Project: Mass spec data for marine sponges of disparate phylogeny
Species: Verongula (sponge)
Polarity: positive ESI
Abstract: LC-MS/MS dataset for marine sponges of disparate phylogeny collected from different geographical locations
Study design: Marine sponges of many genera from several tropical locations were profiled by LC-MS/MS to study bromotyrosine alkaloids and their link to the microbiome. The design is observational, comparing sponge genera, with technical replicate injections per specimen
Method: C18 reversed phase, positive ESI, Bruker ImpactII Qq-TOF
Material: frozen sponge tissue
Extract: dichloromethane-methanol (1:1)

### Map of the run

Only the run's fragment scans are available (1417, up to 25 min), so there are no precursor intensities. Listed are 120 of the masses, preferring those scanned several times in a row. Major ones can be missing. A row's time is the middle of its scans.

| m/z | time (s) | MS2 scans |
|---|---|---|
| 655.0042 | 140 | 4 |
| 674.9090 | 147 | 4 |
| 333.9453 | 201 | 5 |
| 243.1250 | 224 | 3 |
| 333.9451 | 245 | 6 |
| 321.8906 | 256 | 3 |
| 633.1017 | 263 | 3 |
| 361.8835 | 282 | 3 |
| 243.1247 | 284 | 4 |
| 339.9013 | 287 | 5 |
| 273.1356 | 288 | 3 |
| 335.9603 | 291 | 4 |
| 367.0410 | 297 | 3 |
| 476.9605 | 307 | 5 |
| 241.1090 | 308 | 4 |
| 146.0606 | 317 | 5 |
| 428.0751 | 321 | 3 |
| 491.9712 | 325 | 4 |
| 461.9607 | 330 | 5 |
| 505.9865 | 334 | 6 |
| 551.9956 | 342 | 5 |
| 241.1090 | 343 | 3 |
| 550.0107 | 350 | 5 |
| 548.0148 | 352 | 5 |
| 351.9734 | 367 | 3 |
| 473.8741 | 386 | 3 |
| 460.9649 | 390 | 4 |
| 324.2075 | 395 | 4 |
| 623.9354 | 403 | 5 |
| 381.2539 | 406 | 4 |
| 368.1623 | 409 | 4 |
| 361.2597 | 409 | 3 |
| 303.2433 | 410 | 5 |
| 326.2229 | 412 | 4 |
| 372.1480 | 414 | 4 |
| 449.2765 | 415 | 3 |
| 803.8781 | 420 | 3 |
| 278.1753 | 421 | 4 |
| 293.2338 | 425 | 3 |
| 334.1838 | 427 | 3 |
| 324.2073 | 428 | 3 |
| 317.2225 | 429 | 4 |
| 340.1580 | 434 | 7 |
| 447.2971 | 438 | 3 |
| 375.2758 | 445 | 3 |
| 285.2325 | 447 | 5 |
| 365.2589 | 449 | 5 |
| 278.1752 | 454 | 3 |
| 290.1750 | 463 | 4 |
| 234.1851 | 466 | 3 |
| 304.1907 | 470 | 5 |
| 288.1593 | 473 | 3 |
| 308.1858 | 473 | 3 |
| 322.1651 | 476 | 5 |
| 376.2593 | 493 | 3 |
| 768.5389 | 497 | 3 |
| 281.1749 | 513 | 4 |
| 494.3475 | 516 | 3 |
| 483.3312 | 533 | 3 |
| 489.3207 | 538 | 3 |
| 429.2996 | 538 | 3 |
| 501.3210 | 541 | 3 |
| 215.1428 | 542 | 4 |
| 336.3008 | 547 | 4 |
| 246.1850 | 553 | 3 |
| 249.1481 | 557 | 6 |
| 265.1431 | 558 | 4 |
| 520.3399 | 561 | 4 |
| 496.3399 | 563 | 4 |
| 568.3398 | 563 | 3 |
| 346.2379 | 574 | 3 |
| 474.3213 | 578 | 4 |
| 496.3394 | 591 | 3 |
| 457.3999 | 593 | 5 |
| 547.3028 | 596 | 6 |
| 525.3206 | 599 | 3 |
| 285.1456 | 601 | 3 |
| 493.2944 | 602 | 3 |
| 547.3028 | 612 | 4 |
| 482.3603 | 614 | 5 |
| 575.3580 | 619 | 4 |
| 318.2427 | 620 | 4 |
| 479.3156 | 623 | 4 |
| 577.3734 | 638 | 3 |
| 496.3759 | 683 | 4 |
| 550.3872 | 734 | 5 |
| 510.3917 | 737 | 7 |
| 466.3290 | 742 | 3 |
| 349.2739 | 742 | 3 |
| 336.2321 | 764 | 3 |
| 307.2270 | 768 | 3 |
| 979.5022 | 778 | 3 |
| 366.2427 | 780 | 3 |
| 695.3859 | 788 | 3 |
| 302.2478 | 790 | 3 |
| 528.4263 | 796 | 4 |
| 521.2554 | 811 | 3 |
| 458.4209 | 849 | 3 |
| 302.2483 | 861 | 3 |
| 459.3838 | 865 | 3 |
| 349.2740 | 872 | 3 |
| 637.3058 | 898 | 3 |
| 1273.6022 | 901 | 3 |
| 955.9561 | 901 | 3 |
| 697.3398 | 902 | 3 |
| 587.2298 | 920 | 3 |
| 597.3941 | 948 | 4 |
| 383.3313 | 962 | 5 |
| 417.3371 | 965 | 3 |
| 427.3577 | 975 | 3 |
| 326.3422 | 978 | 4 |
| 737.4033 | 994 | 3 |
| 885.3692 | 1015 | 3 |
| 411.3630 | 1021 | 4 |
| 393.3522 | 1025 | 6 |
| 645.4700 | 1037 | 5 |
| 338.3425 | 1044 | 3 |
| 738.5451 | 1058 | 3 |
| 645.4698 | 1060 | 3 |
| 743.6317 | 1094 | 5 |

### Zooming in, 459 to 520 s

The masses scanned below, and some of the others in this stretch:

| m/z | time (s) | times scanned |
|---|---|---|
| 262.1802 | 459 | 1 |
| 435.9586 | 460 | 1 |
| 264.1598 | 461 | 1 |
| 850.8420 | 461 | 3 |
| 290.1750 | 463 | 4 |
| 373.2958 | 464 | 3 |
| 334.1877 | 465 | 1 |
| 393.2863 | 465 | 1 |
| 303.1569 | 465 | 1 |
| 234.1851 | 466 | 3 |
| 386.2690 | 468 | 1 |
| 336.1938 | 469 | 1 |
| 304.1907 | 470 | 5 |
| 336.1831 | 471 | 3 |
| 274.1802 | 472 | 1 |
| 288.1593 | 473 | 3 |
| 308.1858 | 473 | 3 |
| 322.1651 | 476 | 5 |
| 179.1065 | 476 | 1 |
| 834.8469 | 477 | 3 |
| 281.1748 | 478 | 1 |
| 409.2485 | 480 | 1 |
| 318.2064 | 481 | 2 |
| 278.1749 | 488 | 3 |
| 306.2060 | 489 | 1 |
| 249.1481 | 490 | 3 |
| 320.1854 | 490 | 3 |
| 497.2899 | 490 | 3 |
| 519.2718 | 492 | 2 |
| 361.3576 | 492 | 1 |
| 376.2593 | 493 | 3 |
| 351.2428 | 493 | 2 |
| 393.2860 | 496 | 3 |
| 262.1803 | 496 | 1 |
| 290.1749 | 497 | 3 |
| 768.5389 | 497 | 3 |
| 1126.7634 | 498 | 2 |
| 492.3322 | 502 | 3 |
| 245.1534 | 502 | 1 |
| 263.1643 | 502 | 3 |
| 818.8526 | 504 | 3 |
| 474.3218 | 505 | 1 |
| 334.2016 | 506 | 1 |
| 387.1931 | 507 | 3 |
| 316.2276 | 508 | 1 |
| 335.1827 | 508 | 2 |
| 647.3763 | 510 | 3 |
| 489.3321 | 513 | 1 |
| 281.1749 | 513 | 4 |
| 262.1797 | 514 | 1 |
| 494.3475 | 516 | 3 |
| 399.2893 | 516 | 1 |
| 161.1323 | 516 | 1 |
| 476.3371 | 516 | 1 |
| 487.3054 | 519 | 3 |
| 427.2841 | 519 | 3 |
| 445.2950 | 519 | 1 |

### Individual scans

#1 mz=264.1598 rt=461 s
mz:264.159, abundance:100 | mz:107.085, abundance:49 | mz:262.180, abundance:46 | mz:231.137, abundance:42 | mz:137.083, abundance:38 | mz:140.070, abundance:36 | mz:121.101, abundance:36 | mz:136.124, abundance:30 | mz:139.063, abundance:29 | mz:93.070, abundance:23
Composition C15H22NO3+; not identified further. (p = 0.99).
Peaks:
m/z 93.070 C7H9+
m/z 107.085 C8H11+
m/z 121.101 C9H13+
m/z 137.083 C8H11NO+•
m/z 139.063 C7H9NO2+•
m/z 140.070 C7H10NO2+
m/z 264.159 C15H22NO3+ precursor

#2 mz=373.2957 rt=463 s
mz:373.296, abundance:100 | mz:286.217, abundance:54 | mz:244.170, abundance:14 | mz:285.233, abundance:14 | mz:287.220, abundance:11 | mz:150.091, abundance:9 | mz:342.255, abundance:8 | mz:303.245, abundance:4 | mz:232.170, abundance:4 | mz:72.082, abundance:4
Candidate ion formulas, none certain: C22H37N4O+ 0.59. If right, neutral C22H36N4O, [M+H]+. Under C22H37N4O+: assigned ions: 342.255 C21H32N3O+, 286.217 C19H28NO+, 285.233 C19H29N2+, 244.170 C16H22NO+, 232.170 C15H22NO+, 150.091 C9H12NO+, 72.082 C4H10N+. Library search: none.

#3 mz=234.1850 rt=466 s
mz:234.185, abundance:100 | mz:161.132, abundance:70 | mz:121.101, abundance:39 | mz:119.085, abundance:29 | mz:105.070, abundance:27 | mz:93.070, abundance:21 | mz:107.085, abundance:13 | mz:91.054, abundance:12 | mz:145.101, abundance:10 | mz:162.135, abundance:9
Ion C15H24NO+, likely [M+H]+ of C15H23NO; structure open. (p = 0.94).
Peaks:
m/z 91.054 C7H7+
m/z 93.070 C7H9+
m/z 105.070 C8H9+
m/z 107.085 C8H11+
m/z 119.085 C9H11+
m/z 121.101 C9H13+
m/z 145.101 C11H13+ loss of C4H11NO
m/z 161.132 C12H17+ loss of C3H7NO
m/z 234.185 C15H24NO+ precursor

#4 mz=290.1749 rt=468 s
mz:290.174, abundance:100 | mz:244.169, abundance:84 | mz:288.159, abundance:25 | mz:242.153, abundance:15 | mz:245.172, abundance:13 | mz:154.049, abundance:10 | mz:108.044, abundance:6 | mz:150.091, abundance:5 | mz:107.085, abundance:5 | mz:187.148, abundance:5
Composition C17H24NO3+; not identified further. (p = 1.00).
Peaks:
m/z 107.085 C8H11+
m/z 108.044 C6H6NO+
m/z 150.091 C9H12NO+
m/z 154.049 C7H8NO3+
m/z 187.148 C14H19+
m/z 242.153 C16H20NO+ loss of CH4O2
m/z 244.169 C16H22NO+ loss of CH2O2
m/z 290.174 C17H24NO3+ precursor

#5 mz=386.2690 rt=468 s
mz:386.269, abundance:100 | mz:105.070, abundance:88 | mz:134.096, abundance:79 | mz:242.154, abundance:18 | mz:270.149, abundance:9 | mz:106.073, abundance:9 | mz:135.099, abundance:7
Tentative composition C24H36NO3+. (p = 0.87).
Chance of each structure for C24H35NO3 [M+H]+:
1-(3,5-dibutoxyphenyl)-2-(2-phenylethylamino)ethanol, CCCCOc1cc(OCCCC)cc(C(O)CNCCc2ccccc2)c1 (0.11)
none of these (0.89)
Peaks:
m/z 105.070 C8H9+
m/z 134.096 C9H12N+
m/z 242.154 C16H20NO+
m/z 270.149 C17H20NO2+
m/z 386.269 C24H36NO3+ precursor

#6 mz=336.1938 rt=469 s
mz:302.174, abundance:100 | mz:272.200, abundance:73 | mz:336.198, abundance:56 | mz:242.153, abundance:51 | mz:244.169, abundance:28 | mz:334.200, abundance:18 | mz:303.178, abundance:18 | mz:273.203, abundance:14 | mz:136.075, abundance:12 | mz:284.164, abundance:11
Probably not a sample metabolite as such: calcium adduct ion, CaC14H31N3O2Na+. (p = 0.56)

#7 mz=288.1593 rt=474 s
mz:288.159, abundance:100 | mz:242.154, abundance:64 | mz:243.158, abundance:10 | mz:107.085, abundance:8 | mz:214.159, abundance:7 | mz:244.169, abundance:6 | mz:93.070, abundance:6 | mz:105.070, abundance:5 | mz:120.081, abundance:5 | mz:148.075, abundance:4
Composition C17H22NO3+; not identified further. (p = 1.00).
Peaks:
m/z 93.070 C7H9+
m/z 105.070 C8H9+
m/z 107.085 C8H11+
m/z 120.081 C8H10N+
m/z 148.075 C9H10NO+
m/z 214.159 C15H20N+ loss of C2H2O3
m/z 242.154 C16H20NO+ loss of CH2O2
m/z 244.169 C16H22NO+ loss of CO2
m/z 288.159 C17H22NO3+ precursor

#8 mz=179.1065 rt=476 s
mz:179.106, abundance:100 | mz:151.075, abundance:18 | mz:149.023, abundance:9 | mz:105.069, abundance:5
Ion C11H15O2+, likely [M+H]+ of C11H14O2; structure open. (p = 0.91).
Peaks:
m/z 105.069 C8H9+ loss of C3H6O2
m/z 151.075 C9H11O2+ loss of C2H4
m/z 179.106 C11H15O2+ precursor

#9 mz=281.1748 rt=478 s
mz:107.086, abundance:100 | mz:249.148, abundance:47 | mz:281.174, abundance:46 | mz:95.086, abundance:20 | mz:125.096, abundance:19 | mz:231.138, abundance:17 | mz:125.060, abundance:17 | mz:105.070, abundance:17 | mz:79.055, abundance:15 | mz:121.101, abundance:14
Composition C16H25O4+; not identified further. (p = 1.00).
Peaks:
m/z 79.055 C6H7+
m/z 95.086 C7H11+
m/z 105.070 C8H9+
m/z 107.086 C8H11+
m/z 121.101 C9H13+
m/z 125.060 C7H9O2+
m/z 125.096 C8H13O+
m/z 231.138 C15H19O2+
m/z 249.148 C15H21O3+ loss of CH4O
m/z 281.174 C16H25O4+ precursor

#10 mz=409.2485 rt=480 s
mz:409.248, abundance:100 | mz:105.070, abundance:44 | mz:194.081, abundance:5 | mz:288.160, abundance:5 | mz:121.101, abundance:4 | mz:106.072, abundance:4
Composition C25H33N2O3+; not identified further. (p = 0.96).
Peaks:
m/z 105.070 C8H9+
m/z 121.101 C9H13+
m/z 194.081 C10H12NO3+
m/z 288.160 C17H22NO3+
m/z 409.248 C25H33N2O3+ precursor

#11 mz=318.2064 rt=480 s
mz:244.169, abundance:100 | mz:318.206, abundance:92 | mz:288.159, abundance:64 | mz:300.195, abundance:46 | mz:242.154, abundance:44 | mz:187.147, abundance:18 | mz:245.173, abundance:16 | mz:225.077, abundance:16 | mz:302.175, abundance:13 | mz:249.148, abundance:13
Composition C19H28NO3+; not identified further. (p = 0.99).
Peaks:
m/z 187.147 C14H19+
m/z 242.154 C16H20NO+ loss of C3H8O2
m/z 244.169 C16H22NO+ loss of C3H6O2
m/z 249.148 C15H21O3+ loss of C4H7N
m/z 288.159 C17H22NO3+ loss of C2H6
m/z 300.195 C19H26NO2+ loss of H2O
m/z 302.175 C18H24NO3+ loss of CH4
m/z 318.206 C19H28NO3+ precursor

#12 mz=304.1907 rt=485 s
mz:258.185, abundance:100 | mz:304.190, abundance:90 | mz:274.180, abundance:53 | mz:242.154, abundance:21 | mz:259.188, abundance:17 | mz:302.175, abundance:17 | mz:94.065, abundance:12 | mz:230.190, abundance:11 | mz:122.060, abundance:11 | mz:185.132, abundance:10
Composition C18H26NO3+; not identified further. (p = 1.00).
Peaks:
m/z 94.065 C6H8N+
m/z 122.060 C7H8NO+
m/z 185.132 C14H17+
m/z 230.190 C16H24N+ loss of C2H2O3
m/z 242.154 C16H20NO+ loss of C2H6O2
m/z 258.185 C17H24NO+ loss of CH2O2
m/z 274.180 C17H24NO2+ loss of CH2O
m/z 304.190 C18H26NO3+ precursor

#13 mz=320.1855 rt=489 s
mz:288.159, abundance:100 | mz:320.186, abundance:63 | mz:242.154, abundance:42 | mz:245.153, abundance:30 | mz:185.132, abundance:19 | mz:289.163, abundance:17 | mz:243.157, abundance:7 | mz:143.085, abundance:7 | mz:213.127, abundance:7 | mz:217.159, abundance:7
Ion C18H26NO4+, likely [M+H]+ of C18H25NO4; structure open. (p = 0.95).
Peaks:
m/z 143.085 C11H11+
m/z 185.132 C14H17+
m/z 213.127 C15H17O+
m/z 217.159 C15H21O+
m/z 242.154 C16H20NO+ loss of C2H6O3
m/z 245.153 C16H21O2+ loss of C2H5NO2
m/z 288.159 C17H22NO3+ loss of CH4O
m/z 320.186 C18H26NO4+ precursor

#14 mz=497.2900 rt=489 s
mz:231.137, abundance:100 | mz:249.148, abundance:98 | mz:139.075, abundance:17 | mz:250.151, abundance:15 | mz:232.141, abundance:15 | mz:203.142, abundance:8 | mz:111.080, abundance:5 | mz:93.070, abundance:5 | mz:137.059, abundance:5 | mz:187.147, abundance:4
Composition C30H41O6+; not identified further. (p = 0.98).
Peaks:
m/z 93.070 C7H9+
m/z 111.080 C7H11O+
m/z 137.059 C8H9O2+
m/z 139.075 C8H11O2+
m/z 187.147 C14H19+
m/z 203.142 C14H19O+
m/z 231.137 C15H19O2+
m/z 249.148 C15H21O3+

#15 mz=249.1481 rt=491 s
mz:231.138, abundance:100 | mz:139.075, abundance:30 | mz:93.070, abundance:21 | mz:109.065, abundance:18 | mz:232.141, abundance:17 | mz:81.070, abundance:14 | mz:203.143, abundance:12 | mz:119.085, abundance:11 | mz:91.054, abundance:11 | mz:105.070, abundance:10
Composition C15H21O3+; not identified further. (p = 1.00).
Peaks:
m/z 81.070 C6H9+
m/z 91.054 C7H7+
m/z 93.070 C7H9+
m/z 105.070 C8H9+
m/z 109.065 C7H9O+
m/z 119.085 C9H11+
m/z 139.075 C8H11O2+
m/z 203.143 C14H19O+ loss of CH2O2
m/z 231.138 C15H19O2+ loss of H2O

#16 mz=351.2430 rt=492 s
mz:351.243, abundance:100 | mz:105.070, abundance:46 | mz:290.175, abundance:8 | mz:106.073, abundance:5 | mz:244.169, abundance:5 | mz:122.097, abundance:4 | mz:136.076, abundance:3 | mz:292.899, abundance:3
Composition C23H31N2O+; not identified further. (p = 0.99). Likely class: Piperidines.
Peaks:
m/z 105.070 C8H9+
m/z 122.097 C8H12N+
m/z 136.076 C8H10NO+
m/z 244.169 C16H22NO+
m/z 351.243 C23H31N2O+ precursor

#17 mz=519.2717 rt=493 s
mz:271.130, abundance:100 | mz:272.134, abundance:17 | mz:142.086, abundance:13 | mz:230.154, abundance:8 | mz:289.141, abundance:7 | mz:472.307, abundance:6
Composition C30H40NaO6+; not identified further. This ion alone may not settle the call. (p = 0.96).
Peaks:
m/z 271.130 C15H20NaO3+
m/z 289.141 C15H22NaO4+

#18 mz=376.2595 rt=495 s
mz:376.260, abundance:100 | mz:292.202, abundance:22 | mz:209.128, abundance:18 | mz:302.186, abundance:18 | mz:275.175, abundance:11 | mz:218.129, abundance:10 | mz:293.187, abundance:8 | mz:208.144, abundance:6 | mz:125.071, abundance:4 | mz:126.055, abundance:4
Composition C21H34N3O3+; not identified further. (p = 0.94). Likely class: Benzene and substituted derivatives.
Peaks:
m/z 125.071 C6H9N2O+
m/z 126.055 C6H8NO2+
m/z 208.144 C11H18N3O+
m/z 209.128 C11H17N2O2+
m/z 218.129 C12H16N3O+
m/z 275.175 C16H23N2O2+
m/z 292.202 C16H26N3O2+ loss of C5H8O
m/z 302.186 C17H24N3O2+ loss of C4H10O
m/z 376.260 C21H34N3O3+ precursor

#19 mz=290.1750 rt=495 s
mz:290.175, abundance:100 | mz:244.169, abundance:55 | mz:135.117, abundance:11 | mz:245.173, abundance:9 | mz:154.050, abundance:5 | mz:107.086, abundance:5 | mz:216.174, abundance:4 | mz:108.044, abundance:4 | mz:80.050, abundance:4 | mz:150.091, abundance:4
Composition C17H24NO3+; not identified further. (p = 1.00).
Peaks:
m/z 80.050 C5H6N+
m/z 107.086 C8H11+
m/z 108.044 C6H6NO+
m/z 135.117 C10H15+
m/z 150.091 C9H12NO+
m/z 154.050 C7H8NO3+
m/z 216.174 C15H22N+ loss of C2H2O3
m/z 244.169 C16H22NO+ loss of CH2O2
m/z 290.175 C17H24NO3+ precursor

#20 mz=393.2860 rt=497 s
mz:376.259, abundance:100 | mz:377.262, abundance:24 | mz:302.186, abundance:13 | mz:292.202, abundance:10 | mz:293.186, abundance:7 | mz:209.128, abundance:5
Composition C21H37N4O3+; not identified further. (p = 0.97). Likely class: Benzene and substituted derivatives.
Peaks:
m/z 209.128 C11H17N2O2+
m/z 292.202 C16H26N3O2+
m/z 293.186 C16H25N2O3+
m/z 376.259 C21H34N3O3+ loss of NH3

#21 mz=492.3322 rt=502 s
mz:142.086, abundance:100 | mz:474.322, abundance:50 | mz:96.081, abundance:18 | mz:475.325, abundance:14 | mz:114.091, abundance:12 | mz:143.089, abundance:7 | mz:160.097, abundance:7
Tentative composition C28H46NO6+. (p = 0.50).
Peaks:
m/z 96.081 C6H10N+
m/z 114.091 C6H12NO+
m/z 142.086 C7H12NO2+
m/z 160.097 C7H14NO3+
m/z 474.322 C28H44NO5+ loss of H2O

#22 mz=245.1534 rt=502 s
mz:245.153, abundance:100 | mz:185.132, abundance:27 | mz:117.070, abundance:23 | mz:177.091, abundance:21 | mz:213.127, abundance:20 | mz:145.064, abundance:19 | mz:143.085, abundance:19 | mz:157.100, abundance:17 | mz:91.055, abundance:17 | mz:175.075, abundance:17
Composition C16H21O2+; not identified further. (p = 0.97).
Peaks:
m/z 91.055 C7H7+
m/z 117.070 C9H9+
m/z 143.085 C11H11+
m/z 145.064 C10H9O+
m/z 157.100 C12H13+ loss of C4H8O2
m/z 175.075 C11H11O2+ loss of C5H10
m/z 177.091 C11H13O2+ loss of C5H8
m/z 185.132 C14H17+ loss of C2H4O2
m/z 213.127 C15H17O+ loss of CH4O
m/z 245.153 C16H21O2+ precursor

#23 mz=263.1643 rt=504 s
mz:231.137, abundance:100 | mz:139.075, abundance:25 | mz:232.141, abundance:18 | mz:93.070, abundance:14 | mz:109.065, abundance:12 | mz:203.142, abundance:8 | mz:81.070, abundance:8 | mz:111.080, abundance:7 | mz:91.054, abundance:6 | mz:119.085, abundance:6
Ion C16H23O3+, likely [M+H]+ of C16H22O3; structure open. (p = 0.94).
Peaks:
m/z 81.070 C6H9+
m/z 91.054 C7H7+
m/z 93.070 C7H9+
m/z 109.065 C7H9O+
m/z 111.080 C7H11O+
m/z 119.085 C9H11+
m/z 139.075 C8H11O2+
m/z 203.142 C14H19O+ loss of C2H4O2
m/z 231.137 C15H19O2+ loss of CH4O

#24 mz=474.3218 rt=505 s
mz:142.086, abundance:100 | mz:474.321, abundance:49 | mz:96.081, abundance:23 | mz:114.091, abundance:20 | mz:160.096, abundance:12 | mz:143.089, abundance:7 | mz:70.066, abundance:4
Tentative composition C28H44NO5+. (p = 0.51).
Peaks:
m/z 70.066 C4H8N+
m/z 96.081 C6H10N+
m/z 114.091 C6H12NO+
m/z 142.086 C7H12NO2+
m/z 160.096 C7H14NO3+
m/z 474.321 C28H44NO5+ precursor

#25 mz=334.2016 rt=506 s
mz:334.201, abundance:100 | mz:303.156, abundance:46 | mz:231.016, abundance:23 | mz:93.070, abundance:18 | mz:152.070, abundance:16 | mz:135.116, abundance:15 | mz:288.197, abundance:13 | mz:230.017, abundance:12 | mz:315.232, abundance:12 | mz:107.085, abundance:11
Tentative composition C19H28NO4+.

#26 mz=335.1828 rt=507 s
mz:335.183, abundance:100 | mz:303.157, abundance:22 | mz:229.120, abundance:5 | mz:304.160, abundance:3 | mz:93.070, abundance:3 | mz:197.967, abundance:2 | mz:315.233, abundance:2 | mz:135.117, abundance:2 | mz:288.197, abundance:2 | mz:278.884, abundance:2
Ion C17H28NaO5+, likely [M+Na]+ of C17H28O5; structure open. (p = 0.92).
Peaks:
m/z 93.070 C7H9+
m/z 135.117 C10H15+
m/z 229.120 C13H18NaO2+
m/z 303.157 C16H24NaO4+ loss of CH4O
m/z 335.183 C17H28NaO5+ precursor

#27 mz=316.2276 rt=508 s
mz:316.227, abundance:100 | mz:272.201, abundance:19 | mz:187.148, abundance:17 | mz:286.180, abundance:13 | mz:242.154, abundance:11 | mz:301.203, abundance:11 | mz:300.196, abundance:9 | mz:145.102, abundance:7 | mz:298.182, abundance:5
Tentative composition C20H30NO2+. (p = 0.82).
Peaks:
m/z 145.102 C11H13+
m/z 187.148 C14H19+
m/z 242.154 C16H20NO+ loss of C4H10O
m/z 272.201 C18H26NO+ loss of C2H4O
m/z 286.180 C18H24NO2+ loss of C2H6
m/z 300.196 C19H26NO2+ loss of CH4
m/z 301.203 C19H27NO2+•
m/z 316.227 C20H30NO2+ precursor

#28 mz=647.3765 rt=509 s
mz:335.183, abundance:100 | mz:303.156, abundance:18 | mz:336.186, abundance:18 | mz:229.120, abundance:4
Elutes with scan 26, and the two masses fit one molecule, C17H28O5, as [M+Na]+ there and [2M+Na]+ here. So this ion is probably C34H56NaO10+.
Peaks:
m/z 229.120 C13H18NaO2+
m/z 303.156 C16H24NaO4+
m/z 335.183 C17H28NaO5+

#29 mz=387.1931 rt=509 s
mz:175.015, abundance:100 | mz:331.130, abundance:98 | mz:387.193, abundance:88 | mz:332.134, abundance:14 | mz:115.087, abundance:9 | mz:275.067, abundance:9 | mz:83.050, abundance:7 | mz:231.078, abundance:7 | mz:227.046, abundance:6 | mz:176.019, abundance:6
Tentative composition C19H32O6P+. (p = 0.66).
Chance of each structure for C19H31O6P [M+H]+:
CC(C)(C)c1ccc(OP2(=O)OCC(CO)(CO)CO2)c(C(C)(C)C)c1 (in silico) (0.18)
none of these (0.82)
Peaks:
m/z 83.050 C5H7O+
m/z 175.015 C6H8O4P+
m/z 227.046 C10H12O4P+
m/z 231.078 C10H16O4P+
m/z 275.067 C11H16O6P+
m/z 331.130 C15H24O6P+ loss of C4H8
m/z 387.193 C19H32O6P+ precursor

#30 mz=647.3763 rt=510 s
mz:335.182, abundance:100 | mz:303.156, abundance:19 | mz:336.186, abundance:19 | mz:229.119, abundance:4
Elutes with scan 26, and the two masses fit one molecule, C17H28O5, as [M+Na]+ there and [2M+Na]+ here. So this ion is probably C34H56NaO10+.
Peaks:
m/z 229.119 C13H18NaO2+
m/z 303.156 C16H24NaO4+
m/z 335.182 C17H28NaO5+

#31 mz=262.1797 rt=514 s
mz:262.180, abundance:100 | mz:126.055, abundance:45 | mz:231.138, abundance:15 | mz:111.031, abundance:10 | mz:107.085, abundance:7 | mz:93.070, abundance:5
Composition C16H24NO2+; not identified further. (p = 0.97).
Peaks:
m/z 93.070 C7H9+
m/z 107.085 C8H11+
m/z 111.031 C5H5NO2+•
m/z 126.055 C6H8NO2+
m/z 231.138 C15H19O2+ loss of CH5N
m/z 262.180 C16H24NO2+ precursor

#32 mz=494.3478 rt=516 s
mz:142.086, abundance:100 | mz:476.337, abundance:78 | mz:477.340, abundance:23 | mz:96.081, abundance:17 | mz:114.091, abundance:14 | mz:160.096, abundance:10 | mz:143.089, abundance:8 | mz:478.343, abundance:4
Ion C28H48NO6+, likely [M+H]+ of C28H47NO6; structure open. (p = 0.72).
Peaks:
m/z 96.081 C6H10N+
m/z 114.091 C6H12NO+
m/z 142.086 C7H12NO2+
m/z 160.096 C7H14NO3+
m/z 476.337 C28H46NO5+ loss of H2O

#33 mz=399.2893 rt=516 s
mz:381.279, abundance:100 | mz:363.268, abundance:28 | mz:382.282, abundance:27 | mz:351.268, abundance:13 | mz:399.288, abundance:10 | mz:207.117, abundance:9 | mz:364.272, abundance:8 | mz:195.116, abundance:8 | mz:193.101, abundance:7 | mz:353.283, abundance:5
Composition C26H39O3+; not identified further. (p = 0.98).
Peaks:
m/z 193.101 C15H13+
m/z 195.116 C15H15+
m/z 207.117 C16H15+
m/z 351.268 C25H35O+ loss of CH4O2
m/z 353.283 C25H37O+ loss of CH2O2
m/z 363.268 C26H35O+ loss of 2 H2O
m/z 381.279 C26H37O2+ loss of H2O
m/z 399.288 C26H39O3+ precursor

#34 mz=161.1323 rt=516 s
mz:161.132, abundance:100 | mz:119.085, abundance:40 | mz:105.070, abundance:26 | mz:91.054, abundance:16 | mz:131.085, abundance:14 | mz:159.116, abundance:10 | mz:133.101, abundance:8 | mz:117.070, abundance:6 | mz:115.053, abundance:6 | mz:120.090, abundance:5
Composition C12H17+; not identified further. (p = 1.00).
Chance of each structure for C12H18O [M+H-H2O]+:
1-ethenyl-2-methyl-5-prop-1-en-2-ylcyclohex-2-en-1-ol, C=CC1(O)CC(C(=C)C)CC=C1C (0.13)
CC1(C)C2CC=C(C3(O)CC3)C1C2 (0.07)
3-(6,6-dimethyl-2-bicyclo[3.1.1]hept-2-enyl)prop-2-en-1-ol, CC1(C)C2CC=C(C=CCO)C1C2 (0.04)
4,7-dimethyl-2,3,4,4a,5,6-hexahydronaphthalen-2-ol, CC1=CC2=CC(O)CC(C)C2CC1 (0.03)
none of these (0.73)
Peaks:
m/z 91.054 C7H7+ loss of C5H10
m/z 105.070 C8H9+ loss of C4H8
m/z 117.070 C9H9+ loss of C3H8
m/z 119.085 C9H11+ loss of C3H6
m/z 131.085 C10H11+ loss of C2H6
m/z 133.101 C10H13+ loss of C2H4
m/z 161.132 C12H17+ precursor

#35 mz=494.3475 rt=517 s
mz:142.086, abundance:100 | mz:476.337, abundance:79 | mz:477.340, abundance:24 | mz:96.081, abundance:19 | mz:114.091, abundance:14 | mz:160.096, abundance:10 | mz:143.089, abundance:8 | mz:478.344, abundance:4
Ion C28H48NO6+, likely [M+H]+ of C28H47NO6; structure open. (p = 0.72).
Peaks:
m/z 96.081 C6H10N+
m/z 114.091 C6H12NO+
m/z 142.086 C7H12NO2+
m/z 160.096 C7H14NO3+
m/z 476.337 C28H46NO5+ loss of H2O

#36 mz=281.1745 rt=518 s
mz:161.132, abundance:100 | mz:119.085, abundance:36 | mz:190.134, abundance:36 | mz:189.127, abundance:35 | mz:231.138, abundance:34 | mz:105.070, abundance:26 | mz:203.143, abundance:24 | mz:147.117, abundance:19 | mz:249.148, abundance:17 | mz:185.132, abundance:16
Ion C16H25O4+, likely [M+H]+ of C16H24O4; structure open. (p = 0.95).
Peaks:
m/z 105.070 C8H9+
m/z 119.085 C9H11+
m/z 147.117 C11H15+
m/z 161.132 C12H17+
m/z 185.132 C14H17+
m/z 189.127 C13H17O+ loss of C3H8O3
m/z 190.134 C13H18O+•
m/z 203.143 C14H19O+ loss of C2H6O3
m/z 231.138 C15H19O2+
m/z 249.148 C15H21O3+ loss of CH4O

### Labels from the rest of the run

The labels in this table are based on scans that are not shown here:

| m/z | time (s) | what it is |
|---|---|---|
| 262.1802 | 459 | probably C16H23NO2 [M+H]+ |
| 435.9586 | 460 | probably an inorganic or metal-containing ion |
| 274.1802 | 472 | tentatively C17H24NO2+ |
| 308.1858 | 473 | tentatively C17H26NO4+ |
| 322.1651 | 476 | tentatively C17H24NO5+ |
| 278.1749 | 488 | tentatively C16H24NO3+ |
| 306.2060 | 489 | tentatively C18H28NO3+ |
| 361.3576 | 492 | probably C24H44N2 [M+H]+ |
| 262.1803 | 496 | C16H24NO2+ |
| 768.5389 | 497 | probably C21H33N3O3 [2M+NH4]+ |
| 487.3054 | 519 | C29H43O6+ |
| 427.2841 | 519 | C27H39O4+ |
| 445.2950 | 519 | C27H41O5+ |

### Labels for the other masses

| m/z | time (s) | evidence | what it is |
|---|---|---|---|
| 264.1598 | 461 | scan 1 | C15H22NO3+ |
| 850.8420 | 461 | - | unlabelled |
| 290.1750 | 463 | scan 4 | C17H24NO3+ |
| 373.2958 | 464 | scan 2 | unlabelled |
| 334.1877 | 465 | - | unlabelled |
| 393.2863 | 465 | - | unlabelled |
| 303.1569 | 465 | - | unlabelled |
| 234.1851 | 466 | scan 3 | probably C15H23NO [M+H]+ |
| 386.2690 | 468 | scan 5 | tentatively C24H36NO3+ |
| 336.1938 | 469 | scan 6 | probably a calcium adduct ion |
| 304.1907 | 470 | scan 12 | C18H26NO3+ |
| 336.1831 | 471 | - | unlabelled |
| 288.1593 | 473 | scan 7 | C17H22NO3+ |
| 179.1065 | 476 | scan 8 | probably C11H14O2 [M+H]+ |
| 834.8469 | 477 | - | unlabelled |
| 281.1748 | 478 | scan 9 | C16H25O4+ |
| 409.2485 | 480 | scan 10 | C25H33N2O3+ |
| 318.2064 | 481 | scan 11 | C19H28NO3+ |
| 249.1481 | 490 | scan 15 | C15H21O3+ |
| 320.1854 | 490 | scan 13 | probably C18H25NO4 [M+H]+ |
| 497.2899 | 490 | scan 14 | C30H41O6+ |
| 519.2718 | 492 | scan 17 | probably C30H40NaO6+ |
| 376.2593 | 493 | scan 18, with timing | probably [M+H]+ of the molecule that gives 768.5389 (C21H33N3O3) |
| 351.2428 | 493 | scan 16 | C23H31N2O+ |
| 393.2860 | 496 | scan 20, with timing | probably [M+NH4]+ of the molecule that gives 768.5389 (C21H33N3O3) |
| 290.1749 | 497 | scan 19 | C17H24NO3+ |
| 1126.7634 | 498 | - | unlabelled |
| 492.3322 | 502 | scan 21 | tentatively C28H46NO6+ |
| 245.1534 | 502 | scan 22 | C16H21O2+ |
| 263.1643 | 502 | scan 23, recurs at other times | probably C16H22O3 [M+H]+ (perhaps background, or a peak's tail) |
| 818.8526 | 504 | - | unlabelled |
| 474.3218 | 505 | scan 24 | tentatively C28H44NO5+ |
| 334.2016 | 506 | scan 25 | tentatively C19H28NO4+ |
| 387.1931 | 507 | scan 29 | tentatively C19H32O6P+ |
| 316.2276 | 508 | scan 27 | tentatively C20H30NO2+ |
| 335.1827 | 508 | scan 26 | probably C17H28O5 [M+Na]+ |
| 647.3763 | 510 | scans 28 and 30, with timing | probably [2M+Na]+ of the molecule that gives 335.1827 (C17H28O5) |
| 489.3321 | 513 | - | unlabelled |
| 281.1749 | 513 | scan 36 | probably C16H24O4 [M+H]+ |
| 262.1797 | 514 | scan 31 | C16H24NO2+ |
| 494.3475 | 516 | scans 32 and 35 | probably C28H47NO6 [M+H]+ |
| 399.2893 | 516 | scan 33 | C26H39O3+ |
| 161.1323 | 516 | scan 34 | C12H17+ |
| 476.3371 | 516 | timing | probably [M+H-H2O]+ of the molecule that gives 494.3475 (C28H47NO6) |

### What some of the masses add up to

- At 497 s, 3 masses probably come from one molecule, C21H33N3O3: 768.5389 [2M+NH4]+, 376.2593 [M+H]+ and 393.2860 [M+NH4]+.
- At 508 s, 2 masses probably come from one molecule, C17H28O5: 335.1827 [M+Na]+ and 647.3763 [2M+Na]+.
- At 516 s, 2 masses probably come from one molecule, C28H47NO6: 494.3475 [M+H]+ and 476.3371 [M+H-H2O]+.